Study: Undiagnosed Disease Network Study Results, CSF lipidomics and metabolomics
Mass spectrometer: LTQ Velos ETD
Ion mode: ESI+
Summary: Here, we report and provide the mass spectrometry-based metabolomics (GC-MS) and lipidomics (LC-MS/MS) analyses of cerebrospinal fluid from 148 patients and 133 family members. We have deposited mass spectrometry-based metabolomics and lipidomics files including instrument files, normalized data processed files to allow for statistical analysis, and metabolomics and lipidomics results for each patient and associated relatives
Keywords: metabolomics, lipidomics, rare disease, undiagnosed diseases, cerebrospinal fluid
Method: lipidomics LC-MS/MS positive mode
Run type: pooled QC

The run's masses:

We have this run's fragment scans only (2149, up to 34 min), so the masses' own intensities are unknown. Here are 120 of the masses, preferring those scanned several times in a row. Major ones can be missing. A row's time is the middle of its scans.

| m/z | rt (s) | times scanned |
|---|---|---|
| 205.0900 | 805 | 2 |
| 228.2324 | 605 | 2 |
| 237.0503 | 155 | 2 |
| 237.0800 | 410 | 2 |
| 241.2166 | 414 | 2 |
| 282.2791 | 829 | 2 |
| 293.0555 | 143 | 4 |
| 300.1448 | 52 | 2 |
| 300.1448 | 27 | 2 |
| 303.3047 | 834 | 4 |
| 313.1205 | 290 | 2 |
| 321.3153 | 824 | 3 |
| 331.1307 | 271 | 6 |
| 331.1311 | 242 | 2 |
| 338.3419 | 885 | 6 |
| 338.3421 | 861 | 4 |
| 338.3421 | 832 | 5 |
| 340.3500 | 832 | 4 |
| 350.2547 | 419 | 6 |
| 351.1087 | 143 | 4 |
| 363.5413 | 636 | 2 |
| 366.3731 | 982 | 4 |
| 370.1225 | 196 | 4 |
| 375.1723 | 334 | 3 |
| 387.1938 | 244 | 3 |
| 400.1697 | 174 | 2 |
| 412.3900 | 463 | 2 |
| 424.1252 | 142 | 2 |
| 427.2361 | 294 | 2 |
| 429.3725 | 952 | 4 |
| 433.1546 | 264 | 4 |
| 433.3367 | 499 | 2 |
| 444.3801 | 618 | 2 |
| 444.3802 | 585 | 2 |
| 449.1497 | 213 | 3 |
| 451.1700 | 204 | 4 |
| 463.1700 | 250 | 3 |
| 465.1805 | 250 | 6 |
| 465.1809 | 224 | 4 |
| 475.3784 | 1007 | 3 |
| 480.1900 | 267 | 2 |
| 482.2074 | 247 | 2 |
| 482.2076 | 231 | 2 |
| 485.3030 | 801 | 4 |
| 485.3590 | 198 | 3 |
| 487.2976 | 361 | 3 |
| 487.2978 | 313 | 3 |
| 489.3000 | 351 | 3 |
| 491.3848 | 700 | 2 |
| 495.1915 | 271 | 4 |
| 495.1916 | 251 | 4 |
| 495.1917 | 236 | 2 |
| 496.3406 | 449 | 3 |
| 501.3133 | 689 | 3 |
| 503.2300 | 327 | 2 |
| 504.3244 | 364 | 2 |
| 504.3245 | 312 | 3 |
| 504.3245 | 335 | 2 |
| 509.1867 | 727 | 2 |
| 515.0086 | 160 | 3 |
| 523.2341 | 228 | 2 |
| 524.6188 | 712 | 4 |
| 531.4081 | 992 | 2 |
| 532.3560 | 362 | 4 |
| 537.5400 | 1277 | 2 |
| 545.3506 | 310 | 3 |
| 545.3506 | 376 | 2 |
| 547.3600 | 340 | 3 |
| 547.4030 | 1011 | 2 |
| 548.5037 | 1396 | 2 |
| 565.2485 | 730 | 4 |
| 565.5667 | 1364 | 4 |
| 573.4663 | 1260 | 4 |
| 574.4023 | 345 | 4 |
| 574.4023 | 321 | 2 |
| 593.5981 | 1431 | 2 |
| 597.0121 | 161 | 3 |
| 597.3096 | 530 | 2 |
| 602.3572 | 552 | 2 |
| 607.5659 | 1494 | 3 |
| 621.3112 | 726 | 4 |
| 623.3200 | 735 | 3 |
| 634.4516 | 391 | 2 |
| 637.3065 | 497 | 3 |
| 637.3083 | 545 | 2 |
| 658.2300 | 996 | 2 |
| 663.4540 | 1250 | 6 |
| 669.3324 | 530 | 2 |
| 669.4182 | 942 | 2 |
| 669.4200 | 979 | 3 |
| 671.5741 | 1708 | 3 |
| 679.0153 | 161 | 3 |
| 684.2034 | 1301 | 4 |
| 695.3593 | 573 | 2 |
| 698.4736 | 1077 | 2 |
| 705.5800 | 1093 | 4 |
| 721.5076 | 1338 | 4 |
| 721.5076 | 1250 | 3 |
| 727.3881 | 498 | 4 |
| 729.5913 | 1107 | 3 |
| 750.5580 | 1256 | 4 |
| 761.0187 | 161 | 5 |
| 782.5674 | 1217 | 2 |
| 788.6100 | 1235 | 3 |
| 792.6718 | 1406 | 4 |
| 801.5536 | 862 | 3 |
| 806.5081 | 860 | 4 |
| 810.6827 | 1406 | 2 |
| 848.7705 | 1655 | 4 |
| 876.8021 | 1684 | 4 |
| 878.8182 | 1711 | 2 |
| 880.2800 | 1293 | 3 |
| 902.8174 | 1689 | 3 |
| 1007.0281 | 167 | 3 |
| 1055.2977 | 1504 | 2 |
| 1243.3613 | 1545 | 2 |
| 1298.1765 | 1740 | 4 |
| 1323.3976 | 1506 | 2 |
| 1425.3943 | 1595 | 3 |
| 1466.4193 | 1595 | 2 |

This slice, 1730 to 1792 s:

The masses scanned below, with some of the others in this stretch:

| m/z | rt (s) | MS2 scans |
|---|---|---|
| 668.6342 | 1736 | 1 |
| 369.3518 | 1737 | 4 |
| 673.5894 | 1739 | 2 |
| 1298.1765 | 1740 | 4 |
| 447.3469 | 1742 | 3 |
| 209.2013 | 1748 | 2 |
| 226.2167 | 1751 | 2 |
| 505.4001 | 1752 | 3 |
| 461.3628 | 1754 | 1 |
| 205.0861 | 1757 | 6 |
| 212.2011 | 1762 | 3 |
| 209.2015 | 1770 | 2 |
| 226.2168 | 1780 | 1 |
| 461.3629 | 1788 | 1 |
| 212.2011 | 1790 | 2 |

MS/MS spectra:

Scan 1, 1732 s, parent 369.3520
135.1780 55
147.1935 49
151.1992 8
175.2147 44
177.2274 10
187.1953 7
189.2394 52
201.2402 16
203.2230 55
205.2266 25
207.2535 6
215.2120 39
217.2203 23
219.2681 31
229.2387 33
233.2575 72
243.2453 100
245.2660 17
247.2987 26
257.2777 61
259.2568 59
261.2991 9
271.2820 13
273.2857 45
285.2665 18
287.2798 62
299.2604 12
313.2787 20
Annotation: The ion is C27H45+. A better scan would help confirm this. Much of the strong signal is not assigned to this ion.

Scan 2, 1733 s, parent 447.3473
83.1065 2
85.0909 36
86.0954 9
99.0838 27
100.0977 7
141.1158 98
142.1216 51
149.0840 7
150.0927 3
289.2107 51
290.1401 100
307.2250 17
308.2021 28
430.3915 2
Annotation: Best ion formula, uncertain: C28H47O4+. A better scan would help confirm this. Much of the strong signal is not assigned to this ion.

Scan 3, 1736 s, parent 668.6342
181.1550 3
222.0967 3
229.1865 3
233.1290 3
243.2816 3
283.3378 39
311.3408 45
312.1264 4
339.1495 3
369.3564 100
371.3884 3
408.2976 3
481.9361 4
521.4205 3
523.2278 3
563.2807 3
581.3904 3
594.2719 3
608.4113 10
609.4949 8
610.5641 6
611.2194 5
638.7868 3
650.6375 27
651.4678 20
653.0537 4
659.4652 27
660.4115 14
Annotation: The ion is C45H82NO2+.

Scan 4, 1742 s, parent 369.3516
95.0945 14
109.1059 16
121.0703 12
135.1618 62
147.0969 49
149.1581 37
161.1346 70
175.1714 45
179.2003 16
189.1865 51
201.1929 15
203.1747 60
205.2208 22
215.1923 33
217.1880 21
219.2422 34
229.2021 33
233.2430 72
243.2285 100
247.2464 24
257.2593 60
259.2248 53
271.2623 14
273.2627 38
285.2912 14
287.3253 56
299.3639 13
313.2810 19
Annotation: Best ion formula, uncertain: C27H45+. A better scan would help confirm this. Much of the strong signal is not assigned to this ion.

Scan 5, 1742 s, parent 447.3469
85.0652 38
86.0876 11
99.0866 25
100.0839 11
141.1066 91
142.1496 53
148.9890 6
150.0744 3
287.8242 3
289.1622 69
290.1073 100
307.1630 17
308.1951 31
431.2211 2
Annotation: Best ion formula, uncertain: C28H47O4+. Much of the strong signal is not assigned to this ion.

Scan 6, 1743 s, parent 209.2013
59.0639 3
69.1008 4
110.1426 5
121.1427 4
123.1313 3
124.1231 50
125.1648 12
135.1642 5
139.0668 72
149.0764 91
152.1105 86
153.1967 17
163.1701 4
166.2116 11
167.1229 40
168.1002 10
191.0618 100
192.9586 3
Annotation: The ion is C13H25N2+. A better scan would help confirm this. Much of the strong signal is not assigned to this ion.

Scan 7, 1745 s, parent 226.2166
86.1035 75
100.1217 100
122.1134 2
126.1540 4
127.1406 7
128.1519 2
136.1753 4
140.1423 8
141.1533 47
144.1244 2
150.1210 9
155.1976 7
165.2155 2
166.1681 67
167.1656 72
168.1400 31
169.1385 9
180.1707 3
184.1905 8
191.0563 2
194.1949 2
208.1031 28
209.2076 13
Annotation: Best ion formula, uncertain: C14H28NO+. A better scan would help confirm this. Much of the strong signal is not assigned to this ion.

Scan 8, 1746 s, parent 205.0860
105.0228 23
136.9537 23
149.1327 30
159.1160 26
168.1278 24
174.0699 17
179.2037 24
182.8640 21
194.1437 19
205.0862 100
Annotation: Best ion formula, uncertain: C12H13O3+. A better scan would help confirm this.

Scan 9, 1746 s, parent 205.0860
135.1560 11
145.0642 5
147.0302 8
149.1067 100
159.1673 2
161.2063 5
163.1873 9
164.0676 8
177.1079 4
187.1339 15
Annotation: The ion is C12H13O3+. A better scan would help confirm this. Much of the strong signal is not assigned to this ion.

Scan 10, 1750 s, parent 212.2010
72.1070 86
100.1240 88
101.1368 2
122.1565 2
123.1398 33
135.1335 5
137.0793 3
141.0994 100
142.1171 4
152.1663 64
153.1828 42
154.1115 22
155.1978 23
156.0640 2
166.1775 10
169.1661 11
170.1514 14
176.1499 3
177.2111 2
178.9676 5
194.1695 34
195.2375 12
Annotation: Best ion formula, uncertain: C13H26NO+. Much of the strong signal is not assigned to this ion.

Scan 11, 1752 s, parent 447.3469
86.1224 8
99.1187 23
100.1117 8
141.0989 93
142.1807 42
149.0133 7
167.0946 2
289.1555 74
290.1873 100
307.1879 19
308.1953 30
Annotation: Best ion formula, uncertain: C28H47O4+. Much of the strong signal is not assigned to this ion.

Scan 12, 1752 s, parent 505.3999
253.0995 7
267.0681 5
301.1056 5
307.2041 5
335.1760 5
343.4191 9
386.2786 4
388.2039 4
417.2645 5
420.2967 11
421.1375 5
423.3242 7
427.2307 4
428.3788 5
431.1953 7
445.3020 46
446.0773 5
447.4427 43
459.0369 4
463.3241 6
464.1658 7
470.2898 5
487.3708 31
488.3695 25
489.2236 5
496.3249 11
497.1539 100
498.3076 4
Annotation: Best ion formula, uncertain: C30H53N2O4+.

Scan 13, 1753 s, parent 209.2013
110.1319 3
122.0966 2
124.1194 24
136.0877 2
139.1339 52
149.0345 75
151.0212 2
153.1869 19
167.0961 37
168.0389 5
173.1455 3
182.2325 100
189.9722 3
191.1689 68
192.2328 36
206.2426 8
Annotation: The ion is C13H25N2+. A better scan would help confirm this.

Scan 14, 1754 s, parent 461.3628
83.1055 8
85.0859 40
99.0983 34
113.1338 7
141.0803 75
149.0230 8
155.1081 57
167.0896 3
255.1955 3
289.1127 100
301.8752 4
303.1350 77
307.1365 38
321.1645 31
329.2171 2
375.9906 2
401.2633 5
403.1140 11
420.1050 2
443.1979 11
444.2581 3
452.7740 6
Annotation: Best ion formula, uncertain: C29H49O4+. This ion alone may not settle the call. Much of the strong signal is not assigned to this ion.

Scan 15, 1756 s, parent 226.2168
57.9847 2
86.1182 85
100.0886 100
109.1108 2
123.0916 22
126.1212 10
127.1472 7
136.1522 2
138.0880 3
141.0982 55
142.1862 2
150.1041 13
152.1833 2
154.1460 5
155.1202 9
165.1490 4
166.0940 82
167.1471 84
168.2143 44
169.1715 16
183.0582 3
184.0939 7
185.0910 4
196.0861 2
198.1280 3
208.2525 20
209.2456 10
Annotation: Best ion formula, uncertain: C14H28NO+. Much of the strong signal is not assigned to this ion.

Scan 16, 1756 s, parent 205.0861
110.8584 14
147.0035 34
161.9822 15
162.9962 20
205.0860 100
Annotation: Best ion formula, uncertain: C12H13O3+.

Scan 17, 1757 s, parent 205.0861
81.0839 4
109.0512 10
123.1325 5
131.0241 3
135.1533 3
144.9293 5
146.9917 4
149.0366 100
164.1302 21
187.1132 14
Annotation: Best ion formula, uncertain: C12H13O3+. A better scan would help confirm this. Much of the strong signal is not assigned to this ion.

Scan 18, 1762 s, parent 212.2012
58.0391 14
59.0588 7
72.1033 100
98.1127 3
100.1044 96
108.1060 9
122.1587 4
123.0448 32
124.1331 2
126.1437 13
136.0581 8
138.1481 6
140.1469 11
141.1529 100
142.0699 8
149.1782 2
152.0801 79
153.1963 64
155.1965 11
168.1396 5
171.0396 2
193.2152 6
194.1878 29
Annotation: Best ion formula, uncertain: C13H26NO+. Much of the strong signal is not assigned to this ion.

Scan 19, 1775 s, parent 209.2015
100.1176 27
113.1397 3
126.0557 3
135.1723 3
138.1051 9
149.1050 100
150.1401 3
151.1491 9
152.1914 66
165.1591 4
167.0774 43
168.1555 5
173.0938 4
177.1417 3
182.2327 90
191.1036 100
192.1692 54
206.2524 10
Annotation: The ion is C13H25N2+. A better scan would help confirm this.

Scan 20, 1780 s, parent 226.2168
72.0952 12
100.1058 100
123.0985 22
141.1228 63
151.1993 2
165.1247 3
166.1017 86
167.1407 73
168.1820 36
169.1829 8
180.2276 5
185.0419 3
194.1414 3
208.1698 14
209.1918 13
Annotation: Best ion formula, uncertain: C14H28NO+. A better scan would help confirm this. Much of the strong signal is not assigned to this ion.

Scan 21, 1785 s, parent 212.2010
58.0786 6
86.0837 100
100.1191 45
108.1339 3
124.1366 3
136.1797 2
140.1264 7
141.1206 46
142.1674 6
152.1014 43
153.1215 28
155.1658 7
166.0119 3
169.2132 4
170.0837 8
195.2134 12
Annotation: Best ion formula, uncertain: C13H26NO+. Much of the strong signal is not assigned to this ion.

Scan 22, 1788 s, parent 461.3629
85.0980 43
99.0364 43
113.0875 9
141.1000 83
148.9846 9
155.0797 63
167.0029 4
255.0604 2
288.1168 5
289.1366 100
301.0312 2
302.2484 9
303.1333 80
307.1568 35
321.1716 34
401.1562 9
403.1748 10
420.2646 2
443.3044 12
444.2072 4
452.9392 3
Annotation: Best ion formula, uncertain: C29H49O4+. This ion alone may not settle the call. Much of the strong signal is not assigned to this ion.

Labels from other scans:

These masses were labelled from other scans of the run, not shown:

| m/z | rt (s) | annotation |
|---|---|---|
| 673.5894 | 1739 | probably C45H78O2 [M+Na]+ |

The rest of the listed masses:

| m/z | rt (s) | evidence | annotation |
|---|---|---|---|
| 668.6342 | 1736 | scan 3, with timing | probably [M+NH4]+ of the molecule that gives 673.5894 (C45H78O2) |
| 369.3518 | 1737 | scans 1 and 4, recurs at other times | probably C27H45+ (the spectrum may be mixed) (perhaps background, or a peak's tail) |
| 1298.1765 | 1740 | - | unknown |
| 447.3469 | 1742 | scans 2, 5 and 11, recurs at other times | tentatively C28H47O4+ (the spectrum may be mixed) (perhaps background, or a peak's tail) |
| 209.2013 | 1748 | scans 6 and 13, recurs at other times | probably C13H25N2+ (the spectrum may be mixed) (perhaps background, or a peak's tail) |
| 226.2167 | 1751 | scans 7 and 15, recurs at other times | tentatively C14H28NO+ (the spectrum may be mixed) (perhaps background, or a peak's tail) |
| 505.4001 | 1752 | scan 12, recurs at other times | tentatively C30H53N2O4+ (perhaps background, or a peak's tail) |
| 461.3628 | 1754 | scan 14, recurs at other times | tentatively C29H49O4+ (the spectrum may be mixed) (perhaps background, or a peak's tail) |
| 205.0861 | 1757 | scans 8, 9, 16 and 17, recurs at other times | tentatively C12H13O3+ (perhaps background, or a peak's tail) |
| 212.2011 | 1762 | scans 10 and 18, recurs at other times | tentatively C13H26NO+ (the spectrum may be mixed) (perhaps background, or a peak's tail) |
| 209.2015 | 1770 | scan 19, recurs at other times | probably C13H25N2+ (perhaps background, or a peak's tail) |
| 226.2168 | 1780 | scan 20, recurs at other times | tentatively C14H28NO+ (the spectrum may be mixed) (perhaps background, or a peak's tail) |
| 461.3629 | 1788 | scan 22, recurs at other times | tentatively C29H49O4+ (the spectrum may be mixed) (perhaps background, or a peak's tail) |
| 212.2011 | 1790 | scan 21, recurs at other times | tentatively C13H26NO+ (the spectrum may be mixed) (perhaps background, or a peak's tail) |

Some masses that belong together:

- At 1739 s, 2 masses probably come from one molecule, C45H78O2: 673.5894 [M+Na]+ and 668.6342 [M+NH4]+.